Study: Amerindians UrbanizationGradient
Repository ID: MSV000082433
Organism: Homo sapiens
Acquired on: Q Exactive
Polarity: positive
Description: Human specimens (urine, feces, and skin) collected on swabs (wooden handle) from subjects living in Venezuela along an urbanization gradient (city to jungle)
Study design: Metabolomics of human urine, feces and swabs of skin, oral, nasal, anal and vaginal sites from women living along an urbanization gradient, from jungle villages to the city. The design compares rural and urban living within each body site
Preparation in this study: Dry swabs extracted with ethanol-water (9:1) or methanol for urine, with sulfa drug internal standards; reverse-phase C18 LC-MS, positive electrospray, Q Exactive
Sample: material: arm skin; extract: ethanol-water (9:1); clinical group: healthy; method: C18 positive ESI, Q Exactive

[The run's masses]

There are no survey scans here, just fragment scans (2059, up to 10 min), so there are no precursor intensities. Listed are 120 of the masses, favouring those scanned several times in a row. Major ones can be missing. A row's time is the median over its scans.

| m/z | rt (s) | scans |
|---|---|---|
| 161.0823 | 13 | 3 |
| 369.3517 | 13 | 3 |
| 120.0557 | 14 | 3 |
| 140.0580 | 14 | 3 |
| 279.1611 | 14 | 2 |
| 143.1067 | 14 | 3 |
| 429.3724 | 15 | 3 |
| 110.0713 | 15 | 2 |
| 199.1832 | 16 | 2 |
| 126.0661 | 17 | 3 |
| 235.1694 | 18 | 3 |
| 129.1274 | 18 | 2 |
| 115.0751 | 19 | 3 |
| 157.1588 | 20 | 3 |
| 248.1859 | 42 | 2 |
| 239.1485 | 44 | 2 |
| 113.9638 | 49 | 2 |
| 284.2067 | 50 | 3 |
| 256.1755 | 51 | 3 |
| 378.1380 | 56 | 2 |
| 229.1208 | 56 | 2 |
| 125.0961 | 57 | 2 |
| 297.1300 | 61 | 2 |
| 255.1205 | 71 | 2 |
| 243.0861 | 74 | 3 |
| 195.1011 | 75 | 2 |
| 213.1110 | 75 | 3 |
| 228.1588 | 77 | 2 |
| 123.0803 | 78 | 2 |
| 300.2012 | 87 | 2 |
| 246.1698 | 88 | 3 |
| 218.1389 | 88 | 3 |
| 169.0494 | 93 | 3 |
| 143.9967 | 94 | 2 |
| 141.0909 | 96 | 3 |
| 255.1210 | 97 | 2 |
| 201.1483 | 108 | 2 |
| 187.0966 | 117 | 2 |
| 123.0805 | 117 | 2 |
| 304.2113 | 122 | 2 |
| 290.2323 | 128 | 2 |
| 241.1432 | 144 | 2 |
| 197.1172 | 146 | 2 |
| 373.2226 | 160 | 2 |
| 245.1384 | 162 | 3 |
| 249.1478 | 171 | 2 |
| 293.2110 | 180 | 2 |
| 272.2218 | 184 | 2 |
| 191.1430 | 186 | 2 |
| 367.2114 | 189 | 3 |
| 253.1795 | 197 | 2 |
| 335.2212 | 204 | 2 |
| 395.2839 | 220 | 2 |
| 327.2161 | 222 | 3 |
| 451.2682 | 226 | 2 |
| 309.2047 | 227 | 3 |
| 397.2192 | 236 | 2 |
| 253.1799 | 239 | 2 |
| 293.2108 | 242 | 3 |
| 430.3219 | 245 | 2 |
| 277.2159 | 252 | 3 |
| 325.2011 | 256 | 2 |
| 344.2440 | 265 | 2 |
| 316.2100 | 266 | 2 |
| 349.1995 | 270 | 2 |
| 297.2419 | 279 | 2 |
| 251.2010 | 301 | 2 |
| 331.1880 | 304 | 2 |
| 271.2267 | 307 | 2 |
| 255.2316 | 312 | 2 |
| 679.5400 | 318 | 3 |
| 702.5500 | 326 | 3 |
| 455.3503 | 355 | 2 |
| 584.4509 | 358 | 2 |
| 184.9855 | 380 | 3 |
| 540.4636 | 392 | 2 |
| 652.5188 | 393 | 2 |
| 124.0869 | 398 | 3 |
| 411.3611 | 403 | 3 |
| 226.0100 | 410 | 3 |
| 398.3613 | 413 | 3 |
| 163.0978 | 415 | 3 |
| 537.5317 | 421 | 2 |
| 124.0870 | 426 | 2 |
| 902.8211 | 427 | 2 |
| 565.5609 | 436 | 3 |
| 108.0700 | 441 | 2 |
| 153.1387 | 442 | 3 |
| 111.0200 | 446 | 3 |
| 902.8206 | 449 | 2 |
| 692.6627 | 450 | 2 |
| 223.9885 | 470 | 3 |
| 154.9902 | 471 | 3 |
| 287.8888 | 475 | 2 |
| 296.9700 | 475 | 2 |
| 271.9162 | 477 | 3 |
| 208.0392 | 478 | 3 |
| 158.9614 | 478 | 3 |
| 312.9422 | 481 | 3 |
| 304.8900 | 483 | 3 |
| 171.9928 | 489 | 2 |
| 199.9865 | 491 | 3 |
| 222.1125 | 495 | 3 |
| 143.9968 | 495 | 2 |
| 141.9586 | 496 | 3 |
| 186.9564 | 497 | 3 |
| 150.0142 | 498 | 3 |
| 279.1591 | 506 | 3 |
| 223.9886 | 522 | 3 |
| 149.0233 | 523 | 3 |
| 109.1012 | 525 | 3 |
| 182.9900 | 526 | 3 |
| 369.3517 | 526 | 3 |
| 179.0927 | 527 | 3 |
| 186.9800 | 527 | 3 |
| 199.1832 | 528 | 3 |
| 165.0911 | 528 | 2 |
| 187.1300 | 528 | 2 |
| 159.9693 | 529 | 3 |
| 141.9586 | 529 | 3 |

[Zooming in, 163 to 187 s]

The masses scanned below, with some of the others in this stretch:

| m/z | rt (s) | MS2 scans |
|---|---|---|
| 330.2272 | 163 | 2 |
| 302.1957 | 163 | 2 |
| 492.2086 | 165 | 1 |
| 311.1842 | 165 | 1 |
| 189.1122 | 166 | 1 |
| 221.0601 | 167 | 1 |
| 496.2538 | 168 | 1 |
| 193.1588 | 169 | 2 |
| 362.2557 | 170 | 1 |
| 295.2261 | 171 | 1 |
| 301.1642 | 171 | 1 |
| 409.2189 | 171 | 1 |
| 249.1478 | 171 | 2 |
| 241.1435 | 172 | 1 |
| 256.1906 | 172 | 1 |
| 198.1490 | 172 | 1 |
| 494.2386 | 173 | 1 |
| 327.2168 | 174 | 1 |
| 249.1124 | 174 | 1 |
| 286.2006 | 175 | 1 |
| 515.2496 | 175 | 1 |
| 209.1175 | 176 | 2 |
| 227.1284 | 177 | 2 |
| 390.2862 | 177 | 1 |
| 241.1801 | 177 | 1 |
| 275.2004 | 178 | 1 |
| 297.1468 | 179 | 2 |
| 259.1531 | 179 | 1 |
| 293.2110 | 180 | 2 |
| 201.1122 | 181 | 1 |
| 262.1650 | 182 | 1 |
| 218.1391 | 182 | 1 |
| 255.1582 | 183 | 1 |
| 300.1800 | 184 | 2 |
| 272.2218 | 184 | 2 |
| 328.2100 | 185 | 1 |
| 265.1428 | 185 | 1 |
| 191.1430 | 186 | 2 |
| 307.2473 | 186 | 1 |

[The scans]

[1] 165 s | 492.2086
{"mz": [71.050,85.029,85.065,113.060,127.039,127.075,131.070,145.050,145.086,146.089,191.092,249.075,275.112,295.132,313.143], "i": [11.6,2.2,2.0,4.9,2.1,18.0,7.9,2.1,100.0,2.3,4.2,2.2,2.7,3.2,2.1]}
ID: Ion C21H34NO12+, likely [M+NH4]+ of C21H30O12; structure open.
Peak assignments:
- 71.050 = C4H7O+
- 113.060 = C6H9O2+
- 127.075 = C7H11O2+
- 131.070 = C6H11O3+
- 145.086 = C7H13O3+
- 191.092 = C8H15O5+

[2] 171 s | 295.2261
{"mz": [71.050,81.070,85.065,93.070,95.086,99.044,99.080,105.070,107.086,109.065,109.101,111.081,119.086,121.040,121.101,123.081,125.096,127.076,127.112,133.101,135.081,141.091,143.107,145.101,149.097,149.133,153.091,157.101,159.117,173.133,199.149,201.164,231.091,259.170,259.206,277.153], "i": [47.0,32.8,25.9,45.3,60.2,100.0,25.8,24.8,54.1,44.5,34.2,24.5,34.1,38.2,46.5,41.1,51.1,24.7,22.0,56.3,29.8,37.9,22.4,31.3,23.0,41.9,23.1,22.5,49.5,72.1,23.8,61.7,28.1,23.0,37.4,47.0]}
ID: Ion C18H31O3+, likely [M+H]+ of C18H30O3; structure open.
Peak assignments:
- 71.050 = C4H7O+
- 81.070 = C6H9+
- 85.065 = C5H9O+
- 93.070 = C7H9+
- 95.086 = C7H11+
- 99.044 = C5H7O2+
- 99.080 = C6H11O+
- 105.070 = C8H9+
- 107.086 = C8H11+
- 109.065 = C7H9O+
- 109.101 = C8H13+
- 111.081 = C7H11O+
- 119.086 = C9H11+
- 127.076 = C7H11O2+
- 127.112 = C8H15O+
- 135.081 = C9H11O+
- 141.091 = C8H13O2+
- 143.107 = C8H15O2+
- 145.101 = C11H13+
- 149.097 = C10H13O+
- 149.133 = C11H17+
- 153.091 = C9H13O2+
- 157.101 = C12H13+
- 159.117 = C12H15+
- 199.149 = C15H19+
- 201.164 = C15H21+
- 259.206 = C18H27O+

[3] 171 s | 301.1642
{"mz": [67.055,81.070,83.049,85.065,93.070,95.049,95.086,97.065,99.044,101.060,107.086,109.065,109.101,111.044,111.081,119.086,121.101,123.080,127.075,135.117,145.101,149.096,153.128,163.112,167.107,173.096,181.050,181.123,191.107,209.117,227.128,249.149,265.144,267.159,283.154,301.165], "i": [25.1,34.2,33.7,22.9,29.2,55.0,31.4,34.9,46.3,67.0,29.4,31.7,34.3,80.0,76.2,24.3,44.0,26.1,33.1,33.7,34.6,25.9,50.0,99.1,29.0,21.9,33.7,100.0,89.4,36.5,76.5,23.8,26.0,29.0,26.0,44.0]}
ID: Ion formula probably C15H25O6+.
Peak assignments:
- 67.055 = C5H7+
- 81.070 = C6H9+
- 83.049 = C5H7O+
- 85.065 = C5H9O+
- 93.070 = C7H9+
- 95.049 = C6H7O+
- 95.086 = C7H11+
- 97.065 = C6H9O+
- 99.044 = C5H7O2+
- 101.060 = C5H9O2+
- 107.086 = C8H11+
- 109.065 = C7H9O+
- 109.101 = C8H13+
- 111.044 = C6H7O2+
- 111.081 = C7H11O+
- 119.086 = C9H11+
- 127.075 = C7H11O2+
- 135.117 = C10H15+
- 145.101 = C11H13+
- 149.096 = C10H13O+
- 153.128 = C10H17O+
- 163.112 = C11H15O+
- 167.107 = C10H15O2+
- 173.096 = C12H13O+
- 181.123 = C11H17O2+
- 191.107 = C12H15O2+
- 209.117 = C12H17O3+
- 227.128 = C12H19O4+
- 265.144 = C15H21O4+
- 283.154 = C15H23O5+
- 301.165 = C15H25O6+ (precursor)

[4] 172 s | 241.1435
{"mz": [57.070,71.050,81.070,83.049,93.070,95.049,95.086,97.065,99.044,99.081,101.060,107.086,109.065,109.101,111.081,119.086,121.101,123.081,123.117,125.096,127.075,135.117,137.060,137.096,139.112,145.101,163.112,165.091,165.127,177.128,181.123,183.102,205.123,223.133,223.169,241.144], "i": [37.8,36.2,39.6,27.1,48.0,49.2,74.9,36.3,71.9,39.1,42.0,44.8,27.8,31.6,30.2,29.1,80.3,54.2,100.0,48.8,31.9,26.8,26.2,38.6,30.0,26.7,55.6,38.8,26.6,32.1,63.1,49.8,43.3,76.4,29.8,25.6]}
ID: Ion C13H21O4+, likely [M+H]+ of C13H20O4; structure open.
Peak assignments:
- 57.070 = C4H9+
- 71.050 = C4H7O+
- 81.070 = C6H9+
- 83.049 = C5H7O+
- 93.070 = C7H9+
- 95.049 = C6H7O+
- 95.086 = C7H11+
- 97.065 = C6H9O+
- 99.044 = C5H7O2+
- 99.081 = C6H11O+
- 101.060 = C5H9O2+
- 107.086 = C8H11+
- 109.065 = C7H9O+
- 109.101 = C8H13+
- 111.081 = C7H11O+
- 119.086 = C9H11+
- 123.117 = C9H15+
- 127.075 = C7H11O2+
- 135.117 = C10H15+
- 137.060 = C8H9O2+
- 137.096 = C9H13O+
- 139.112 = C9H15O+
- 145.101 = C11H13+
- 163.112 = C11H15O+
- 165.091 = C10H13O2+
- 165.127 = C11H17O+
- 177.128 = C12H17O+
- 181.123 = C11H17O2+
- 183.102 = C10H15O3+
- 205.123 = C13H17O2+
- 223.133 = C13H19O3+
- 241.144 = C13H21O4+ (precursor)

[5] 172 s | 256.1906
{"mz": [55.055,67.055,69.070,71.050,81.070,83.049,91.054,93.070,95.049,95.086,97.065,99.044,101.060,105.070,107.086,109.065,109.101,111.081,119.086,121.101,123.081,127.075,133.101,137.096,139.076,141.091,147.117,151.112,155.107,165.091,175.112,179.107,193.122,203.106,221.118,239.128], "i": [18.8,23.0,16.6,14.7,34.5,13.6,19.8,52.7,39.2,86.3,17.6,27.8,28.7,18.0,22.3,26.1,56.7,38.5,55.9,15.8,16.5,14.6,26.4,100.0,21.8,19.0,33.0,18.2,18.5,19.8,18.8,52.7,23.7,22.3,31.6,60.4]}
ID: Composition C14H26NO3+; not identified further.
Peak assignments:
- 55.055 = C4H7+
- 67.055 = C5H7+
- 69.070 = C5H9+
- 71.050 = C4H7O+
- 81.070 = C6H9+
- 83.049 = C5H7O+
- 91.054 = C7H7+
- 93.070 = C7H9+
- 95.049 = C6H7O+
- 95.086 = C7H11+
- 97.065 = C6H9O+
- 99.044 = C5H7O2+
- 101.060 = C5H9O2+
- 105.070 = C8H9+
- 107.086 = C8H11+
- 109.065 = C7H9O+
- 109.101 = C8H13+
- 111.081 = C7H11O+
- 119.086 = C9H11+
- 127.075 = C7H11O2+
- 137.096 = C9H13O+
- 139.076 = C8H11O2+
- 141.091 = C8H13O2+
- 147.117 = C11H15+
- 151.112 = C10H15O+
- 155.107 = C9H15O2+
- 175.112 = C12H15O+
- 179.107 = C11H15O2+
- 193.122 = C12H17O2+

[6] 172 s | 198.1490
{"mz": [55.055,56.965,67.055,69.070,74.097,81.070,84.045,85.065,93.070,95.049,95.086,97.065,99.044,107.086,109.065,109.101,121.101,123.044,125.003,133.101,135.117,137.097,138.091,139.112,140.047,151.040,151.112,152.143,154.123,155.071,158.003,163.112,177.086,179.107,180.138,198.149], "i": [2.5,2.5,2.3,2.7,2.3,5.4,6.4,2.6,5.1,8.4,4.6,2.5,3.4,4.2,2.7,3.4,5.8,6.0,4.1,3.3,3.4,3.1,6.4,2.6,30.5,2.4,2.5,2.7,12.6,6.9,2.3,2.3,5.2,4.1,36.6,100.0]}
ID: Composition C11H20NO2+; not identified further.
Peak assignments:
- 55.055 = C4H7+
- 67.055 = C5H7+
- 69.070 = C5H9+
- 74.097 = C4H12N+
- 81.070 = C6H9+
- 84.045 = C4H6NO+
- 85.065 = C5H9O+
- 93.070 = C7H9+
- 95.049 = C6H7O+
- 95.086 = C7H11+
- 97.065 = C6H9O+
- 99.044 = C5H7O2+
- 107.086 = C8H11+
- 109.065 = C7H9O+
- 109.101 = C8H13+
- 135.117 = C10H15+
- 137.097 = C9H13O+
- 138.091 = C8H12NO+
- 139.112 = C9H15O+
- 151.112 = C10H15O+
- 152.143 = C10H18N+
- 154.123 = C9H16NO+
- 163.112 = C11H15O+
- 180.138 = C11H18NO+
- 198.149 = C11H20NO2+ (precursor)

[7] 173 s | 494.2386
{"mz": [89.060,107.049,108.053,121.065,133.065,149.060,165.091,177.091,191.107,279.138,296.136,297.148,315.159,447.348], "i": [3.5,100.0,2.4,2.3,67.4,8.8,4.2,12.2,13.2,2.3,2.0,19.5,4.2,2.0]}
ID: Putatively 1,7-bis(4-hydroxyphenyl)-5-[(2R,3R,4S,5S,6R)-3,4,5-trihydroxy-6-(hydroxymethyl)oxan-2-yl]oxyheptan-3-one (C25H32O9, [M+NH4]+): c1(O)ccc(CCC(=O)CC(CCc2ccc(O)cc2)OC2OC(CO)C(O)C(O)C2O)cc1 Regioisomers cannot be ruled out by MS2. (Phenylpropanoids and polyketides / Diarylheptanoids).
Peak assignments:
- 107.049 = C7H7O+
- 121.065 = C8H9O+
- 133.065 = C9H9O+
- 149.060 = C9H9O2+
- 165.091 = C10H13O2+
- 177.091 = C11H13O2+
- 191.107 = C12H15O2+
- 297.148 = C19H21O3+
- 315.159 = C19H23O4+

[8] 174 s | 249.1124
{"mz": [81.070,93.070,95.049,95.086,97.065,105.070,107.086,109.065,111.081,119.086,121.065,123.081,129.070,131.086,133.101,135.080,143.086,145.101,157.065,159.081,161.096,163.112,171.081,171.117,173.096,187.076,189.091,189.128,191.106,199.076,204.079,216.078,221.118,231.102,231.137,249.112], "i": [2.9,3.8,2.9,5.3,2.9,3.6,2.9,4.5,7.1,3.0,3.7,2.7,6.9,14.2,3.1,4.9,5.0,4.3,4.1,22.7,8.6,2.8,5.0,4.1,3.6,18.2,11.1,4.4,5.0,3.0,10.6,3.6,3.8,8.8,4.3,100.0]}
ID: Composition C14H17O4+; not identified further.
Peak assignments:
- 81.070 = C6H9+
- 93.070 = C7H9+
- 95.049 = C6H7O+
- 95.086 = C7H11+
- 97.065 = C6H9O+
- 105.070 = C8H9+
- 107.086 = C8H11+
- 109.065 = C7H9O+
- 111.081 = C7H11O+
- 119.086 = C9H11+
- 121.065 = C8H9O+
- 129.070 = C10H9+
- 131.086 = C10H11+
- 135.080 = C9H11O+
- 143.086 = C11H11+
- 145.101 = C11H13+
- 157.065 = C11H9O+
- 159.081 = C11H11O+
- 161.096 = C11H13O+
- 163.112 = C11H15O+
- 171.081 = C12H11O+
- 171.117 = C13H15+
- 173.096 = C12H13O+
- 187.076 = C12H11O2+
- 189.091 = C12H13O2+
- 191.106 = C12H15O2+
- 199.076 = C13H11O2+
- 204.079 = C12H12O3+•
- 216.078 = C13H12O3+•
- 221.118 = C13H17O3+
- 231.102 = C14H15O3+
- 249.112 = C14H17O4+ (precursor)

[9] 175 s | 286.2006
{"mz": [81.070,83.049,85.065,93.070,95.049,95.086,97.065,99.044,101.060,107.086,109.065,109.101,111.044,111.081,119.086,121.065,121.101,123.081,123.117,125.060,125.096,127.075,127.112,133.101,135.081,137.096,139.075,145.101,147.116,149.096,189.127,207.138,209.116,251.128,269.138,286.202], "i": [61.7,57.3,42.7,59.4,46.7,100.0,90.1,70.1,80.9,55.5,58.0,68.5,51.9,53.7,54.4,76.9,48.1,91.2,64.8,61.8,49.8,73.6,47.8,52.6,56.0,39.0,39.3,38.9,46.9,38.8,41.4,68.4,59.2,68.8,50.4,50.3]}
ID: Ion C15H28NO4+, likely [M+NH4]+ of C15H24O4; structure open.
Peak assignments:
- 81.070 = C6H9+
- 83.049 = C5H7O+
- 85.065 = C5H9O+
- 93.070 = C7H9+
- 95.049 = C6H7O+
- 95.086 = C7H11+
- 97.065 = C6H9O+
- 99.044 = C5H7O2+
- 101.060 = C5H9O2+
- 107.086 = C8H11+
- 109.065 = C7H9O+
- 109.101 = C8H13+
- 111.044 = C6H7O2+
- 111.081 = C7H11O+
- 119.086 = C9H11+
- 121.065 = C8H9O+
- 123.117 = C9H15+
- 125.060 = C7H9O2+
- 127.075 = C7H11O2+
- 127.112 = C8H15O+
- 135.081 = C9H11O+
- 137.096 = C9H13O+
- 139.075 = C8H11O2+
- 145.101 = C11H13+
- 147.116 = C11H15+
- 149.096 = C10H13O+
- 189.127 = C13H17O+
- 207.138 = C13H19O2+
- 209.116 = C12H17O3+
- 286.202 = C15H28NO4+ (precursor)

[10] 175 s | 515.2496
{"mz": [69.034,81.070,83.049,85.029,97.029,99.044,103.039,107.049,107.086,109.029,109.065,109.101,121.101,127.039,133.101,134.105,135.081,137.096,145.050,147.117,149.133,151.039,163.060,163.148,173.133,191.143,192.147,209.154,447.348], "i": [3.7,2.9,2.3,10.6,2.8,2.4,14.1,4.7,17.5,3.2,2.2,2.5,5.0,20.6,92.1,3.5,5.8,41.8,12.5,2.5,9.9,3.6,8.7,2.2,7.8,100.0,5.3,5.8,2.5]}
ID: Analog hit: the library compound | CC1=C(C=CC(C)OC2OC(CO)C(O)C(O)C2OC2OCC(O)(CO)C2O)C(C)(C)CC(=O)C1 | [M+H]+ | delta +12.0000 | +C. Formula C25H38O11, [M+H]+. The formula is firmer than the structure.
Peak assignments:
- 81.070 = C6H9+
- 85.029 = C4H5O2+
- 97.029 = C5H5O2+
- 107.049 = C7H7O+
- 107.086 = C8H11+
- 109.029 = C6H5O2+
- 109.065 = C7H9O+
- 109.101 = C8H13+
- 135.081 = C9H11O+
- 137.096 = C9H13O+
- 145.050 = C6H9O4+
- 147.117 = C11H15+
- 149.133 = C11H17+
- 163.148 = C12H19+
- 173.133 = C13H17+
- 191.143 = C13H19O+
- 209.154 = C13H21O2+

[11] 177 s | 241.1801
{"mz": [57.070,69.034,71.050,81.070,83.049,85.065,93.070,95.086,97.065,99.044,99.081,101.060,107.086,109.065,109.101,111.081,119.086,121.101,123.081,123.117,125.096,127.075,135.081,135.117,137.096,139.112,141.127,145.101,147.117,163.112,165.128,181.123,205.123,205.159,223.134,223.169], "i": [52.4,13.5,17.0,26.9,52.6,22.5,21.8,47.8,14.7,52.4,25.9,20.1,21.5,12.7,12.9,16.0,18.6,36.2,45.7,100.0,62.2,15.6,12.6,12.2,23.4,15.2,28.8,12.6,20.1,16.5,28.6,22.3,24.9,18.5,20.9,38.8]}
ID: Ion C14H25O3+, likely [M+H]+ of C14H24O3; structure open.
Peak assignments:
- 57.070 = C4H9+
- 69.034 = C4H5O+
- 71.050 = C4H7O+
- 81.070 = C6H9+
- 83.049 = C5H7O+
- 85.065 = C5H9O+
- 93.070 = C7H9+
- 95.086 = C7H11+
- 97.065 = C6H9O+
- 99.044 = C5H7O2+
- 99.081 = C6H11O+
- 101.060 = C5H9O2+
- 107.086 = C8H11+
- 109.065 = C7H9O+
- 109.101 = C8H13+
- 111.081 = C7H11O+
- 119.086 = C9H11+
- 123.117 = C9H15+
- 127.075 = C7H11O2+
- 135.117 = C10H15+
- 137.096 = C9H13O+
- 139.112 = C9H15O+
- 141.127 = C9H17O+
- 145.101 = C11H13+
- 147.117 = C11H15+
- 163.112 = C11H15O+
- 165.128 = C11H17O+
- 181.123 = C11H17O2+
- 205.159 = C14H21O+
- 223.169 = C14H23O2+

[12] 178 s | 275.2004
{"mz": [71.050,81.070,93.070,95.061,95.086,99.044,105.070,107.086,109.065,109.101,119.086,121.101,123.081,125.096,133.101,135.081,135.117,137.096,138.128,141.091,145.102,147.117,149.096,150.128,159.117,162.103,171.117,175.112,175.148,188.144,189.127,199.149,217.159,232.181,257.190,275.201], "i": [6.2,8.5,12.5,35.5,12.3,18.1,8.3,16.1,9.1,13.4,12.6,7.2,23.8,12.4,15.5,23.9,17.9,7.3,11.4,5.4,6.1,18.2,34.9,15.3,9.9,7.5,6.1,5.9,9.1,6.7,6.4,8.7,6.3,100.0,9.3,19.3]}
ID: Composition C18H27O2+; not identified further.
Peak assignments:
- 71.050 = C4H7O+
- 81.070 = C6H9+
- 93.070 = C7H9+
- 95.086 = C7H11+
- 99.044 = C5H7O2+
- 105.070 = C8H9+
- 107.086 = C8H11+
- 109.065 = C7H9O+
- 109.101 = C8H13+
- 119.086 = C9H11+
- 135.081 = C9H11O+
- 135.117 = C10H15+
- 137.096 = C9H13O+
- 141.091 = C8H13O2+
- 145.102 = C11H13+
- 147.117 = C11H15+
- 149.096 = C10H13O+
- 159.117 = C12H15+
- 171.117 = C13H15+
- 175.112 = C12H15O+
- 175.148 = C13H19+
- 189.127 = C13H17O+
- 199.149 = C15H19+
- 217.159 = C15H21O+
- 232.181 = C16H24O+•
- 257.190 = C18H25O+
- 275.201 = C18H27O2+ (precursor)

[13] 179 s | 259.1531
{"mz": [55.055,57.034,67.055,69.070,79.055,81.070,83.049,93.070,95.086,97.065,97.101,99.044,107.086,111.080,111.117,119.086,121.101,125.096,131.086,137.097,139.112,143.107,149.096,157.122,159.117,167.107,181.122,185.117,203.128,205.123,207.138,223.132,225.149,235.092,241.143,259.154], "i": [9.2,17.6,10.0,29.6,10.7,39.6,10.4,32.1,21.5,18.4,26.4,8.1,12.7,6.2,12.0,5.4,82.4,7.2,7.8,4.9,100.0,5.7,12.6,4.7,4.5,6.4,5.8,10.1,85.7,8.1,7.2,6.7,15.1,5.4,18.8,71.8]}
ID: Ion C13H23O5+, likely [M+H]+ of C13H22O5; structure open.
Chance of each structure for C13H22O5 [M+H]+:
- 10-(oxiran-2-ylmethoxy)-10-oxodecanoic acid, O=C(O)CCCCCCCCC(=O)OCC1CO1, p=0.09
- O=C1CCCCCCCCC(=O)OCC(O)CO1 (in silico), p=0.03
- something else, p=0.88
Peak assignments:
- 55.055 = C4H7+
- 57.034 = C3H5O+
- 67.055 = C5H7+
- 69.070 = C5H9+
- 79.055 = C6H7+
- 81.070 = C6H9+
- 83.049 = C5H7O+
- 93.070 = C7H9+
- 95.086 = C7H11+
- 97.065 = C6H9O+
- 97.101 = C7H13+
- 99.044 = C5H7O2+
- 107.086 = C8H11+
- 111.080 = C7H11O+
- 111.117 = C8H15+
- 119.086 = C9H11+
- 131.086 = C10H11+
- 137.097 = C9H13O+
- 139.112 = C9H15O+
- 143.107 = C8H15O2+
- 149.096 = C10H13O+
- 157.122 = C9H17O2+
- 159.117 = C12H15+
- 167.107 = C10H15O2+
- 181.122 = C11H17O2+
- 185.117 = C10H17O3+
- 203.128 = C10H19O4+
- 205.123 = C13H17O2+
- 223.132 = C13H19O3+
- 241.143 = C13H21O4+
- 259.154 = C13H23O5+ (precursor)

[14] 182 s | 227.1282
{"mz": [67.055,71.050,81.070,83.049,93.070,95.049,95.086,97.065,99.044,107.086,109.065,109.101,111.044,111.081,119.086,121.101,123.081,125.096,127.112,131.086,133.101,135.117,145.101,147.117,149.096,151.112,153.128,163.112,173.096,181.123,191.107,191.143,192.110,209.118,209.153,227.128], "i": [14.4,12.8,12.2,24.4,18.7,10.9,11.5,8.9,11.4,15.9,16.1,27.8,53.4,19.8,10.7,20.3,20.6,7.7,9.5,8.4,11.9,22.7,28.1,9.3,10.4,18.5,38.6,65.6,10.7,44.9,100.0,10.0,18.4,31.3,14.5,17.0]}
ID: Composition C12H19O4+; not identified further. May be an in-source fragment.
Peak assignments:
- 67.055 = C5H7+
- 71.050 = C4H7O+
- 81.070 = C6H9+
- 83.049 = C5H7O+
- 93.070 = C7H9+
- 95.049 = C6H7O+
- 95.086 = C7H11+
- 97.065 = C6H9O+
- 99.044 = C5H7O2+
- 107.086 = C8H11+
- 109.065 = C7H9O+
- 109.101 = C8H13+
- 111.044 = C6H7O2+
- 111.081 = C7H11O+
- 119.086 = C9H11+
- 127.112 = C8H15O+
- 131.086 = C10H11+
- 135.117 = C10H15+
- 145.101 = C11H13+
- 147.117 = C11H15+
- 149.096 = C10H13O+
- 151.112 = C10H15O+
- 153.128 = C10H17O+
- 163.112 = C11H15O+
- 173.096 = C12H13O+
- 181.123 = C11H17O2+
- 191.107 = C12H15O2+
- 209.118 = C12H17O3+
- 227.128 = C12H19O4+ (precursor)

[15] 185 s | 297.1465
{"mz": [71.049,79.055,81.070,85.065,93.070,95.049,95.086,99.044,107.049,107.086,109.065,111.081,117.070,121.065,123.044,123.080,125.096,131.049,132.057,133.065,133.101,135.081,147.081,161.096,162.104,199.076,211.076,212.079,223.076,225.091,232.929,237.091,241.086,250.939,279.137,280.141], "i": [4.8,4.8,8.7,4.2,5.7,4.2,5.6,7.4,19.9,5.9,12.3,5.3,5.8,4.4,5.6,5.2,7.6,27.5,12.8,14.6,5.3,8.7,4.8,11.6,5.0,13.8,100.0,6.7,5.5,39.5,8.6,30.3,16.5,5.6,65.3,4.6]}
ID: Ion C19H21O3+, likely [M+H]+ of C19H20O3; structure open.
Chance of each structure for C19H20O3 [M+H]+:
- Acerogenin L, O=C1CCCCc2ccc(cc2)Oc2cc(ccc2O)CC1, p=0.06
- Oc1ccc2cc1Oc1ccc(cc1)CCC(O)CCC=C2 (in silico), p=0.04
- something else, p=0.90
Peak assignments:
- 71.049 = C4H7O+
- 79.055 = C6H7+
- 81.070 = C6H9+
- 85.065 = C5H9O+
- 93.070 = C7H9+
- 95.049 = C6H7O+
- 95.086 = C7H11+
- 99.044 = C5H7O2+
- 107.049 = C7H7O+
- 107.086 = C8H11+
- 109.065 = C7H9O+
- 111.081 = C7H11O+
- 117.070 = C9H9+
- 121.065 = C8H9O+
- 123.044 = C7H7O2+
- 131.049 = C9H7O+
- 132.057 = C9H8O+•
- 133.065 = C9H9O+
- 135.081 = C9H11O+
- 147.081 = C10H11O+
- 161.096 = C11H13O+
- 199.076 = C13H11O2+
- 211.076 = C14H11O2+
- 223.076 = C15H11O2+
- 225.091 = C15H13O2+
- 237.091 = C16H13O2+
- 241.086 = C15H13O3+
- 279.137 = C19H19O2+

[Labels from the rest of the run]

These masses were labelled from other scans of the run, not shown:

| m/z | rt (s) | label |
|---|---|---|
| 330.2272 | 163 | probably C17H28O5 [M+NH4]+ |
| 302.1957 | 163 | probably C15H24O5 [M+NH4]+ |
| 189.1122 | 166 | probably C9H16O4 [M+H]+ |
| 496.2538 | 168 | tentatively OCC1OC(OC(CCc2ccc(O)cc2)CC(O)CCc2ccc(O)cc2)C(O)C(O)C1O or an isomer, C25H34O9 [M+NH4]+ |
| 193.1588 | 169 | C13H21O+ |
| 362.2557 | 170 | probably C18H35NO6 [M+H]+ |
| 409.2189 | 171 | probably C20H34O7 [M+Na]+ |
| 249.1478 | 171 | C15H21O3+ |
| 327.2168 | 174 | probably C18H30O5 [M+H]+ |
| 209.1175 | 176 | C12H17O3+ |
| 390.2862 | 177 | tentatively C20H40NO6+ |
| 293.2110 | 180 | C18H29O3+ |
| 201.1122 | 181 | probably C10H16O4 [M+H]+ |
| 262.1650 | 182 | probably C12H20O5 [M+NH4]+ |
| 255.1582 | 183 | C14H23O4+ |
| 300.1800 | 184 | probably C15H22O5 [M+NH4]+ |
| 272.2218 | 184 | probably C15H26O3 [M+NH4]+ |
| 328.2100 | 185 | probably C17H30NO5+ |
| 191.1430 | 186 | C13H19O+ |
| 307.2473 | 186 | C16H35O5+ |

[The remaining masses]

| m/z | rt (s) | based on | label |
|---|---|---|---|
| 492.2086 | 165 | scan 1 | probably C21H30O12 [M+NH4]+ |
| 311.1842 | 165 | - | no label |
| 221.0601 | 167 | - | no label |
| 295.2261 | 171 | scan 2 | probably C18H30O3 [M+H]+ |
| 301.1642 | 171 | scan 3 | tentatively C15H25O6+ |
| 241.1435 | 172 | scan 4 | probably C13H20O4 [M+H]+ |
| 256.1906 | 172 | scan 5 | C14H26NO3+ |
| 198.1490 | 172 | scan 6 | C11H20NO2+ |
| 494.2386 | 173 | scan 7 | putatively 1,7-bis(4-hydroxyphenyl)-5-[(2R,3R,4S,5S,6R)-3,4,5-trihydroxy-6-(hydroxymethyl)oxan-2-yl]oxyheptan-3-one or an isomer, C25H32O9 [M+NH4]+ |
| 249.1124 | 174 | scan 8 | C14H17O4+ |
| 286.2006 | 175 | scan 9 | probably C15H24O4 [M+NH4]+ |
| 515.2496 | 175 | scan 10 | probably C25H38O11 [M+H]+ |
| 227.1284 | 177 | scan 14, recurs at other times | C12H19O4+ (perhaps background, or a peak's tail) |
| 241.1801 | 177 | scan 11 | probably C14H24O3 [M+H]+ |
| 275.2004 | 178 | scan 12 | C18H27O2+ |
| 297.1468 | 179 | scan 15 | probably C19H20O3 [M+H]+ |
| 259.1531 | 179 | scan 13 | probably C13H22O5 [M+H]+ |
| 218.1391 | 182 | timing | probably [M+NH4]+ of the molecule that gives 201.1122 (C10H16O4) |
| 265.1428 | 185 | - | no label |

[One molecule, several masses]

- At 181 s, 2 masses probably come from one molecule, C10H16O4: 201.1122 [M+H]+ and 218.1391 [M+NH4]+.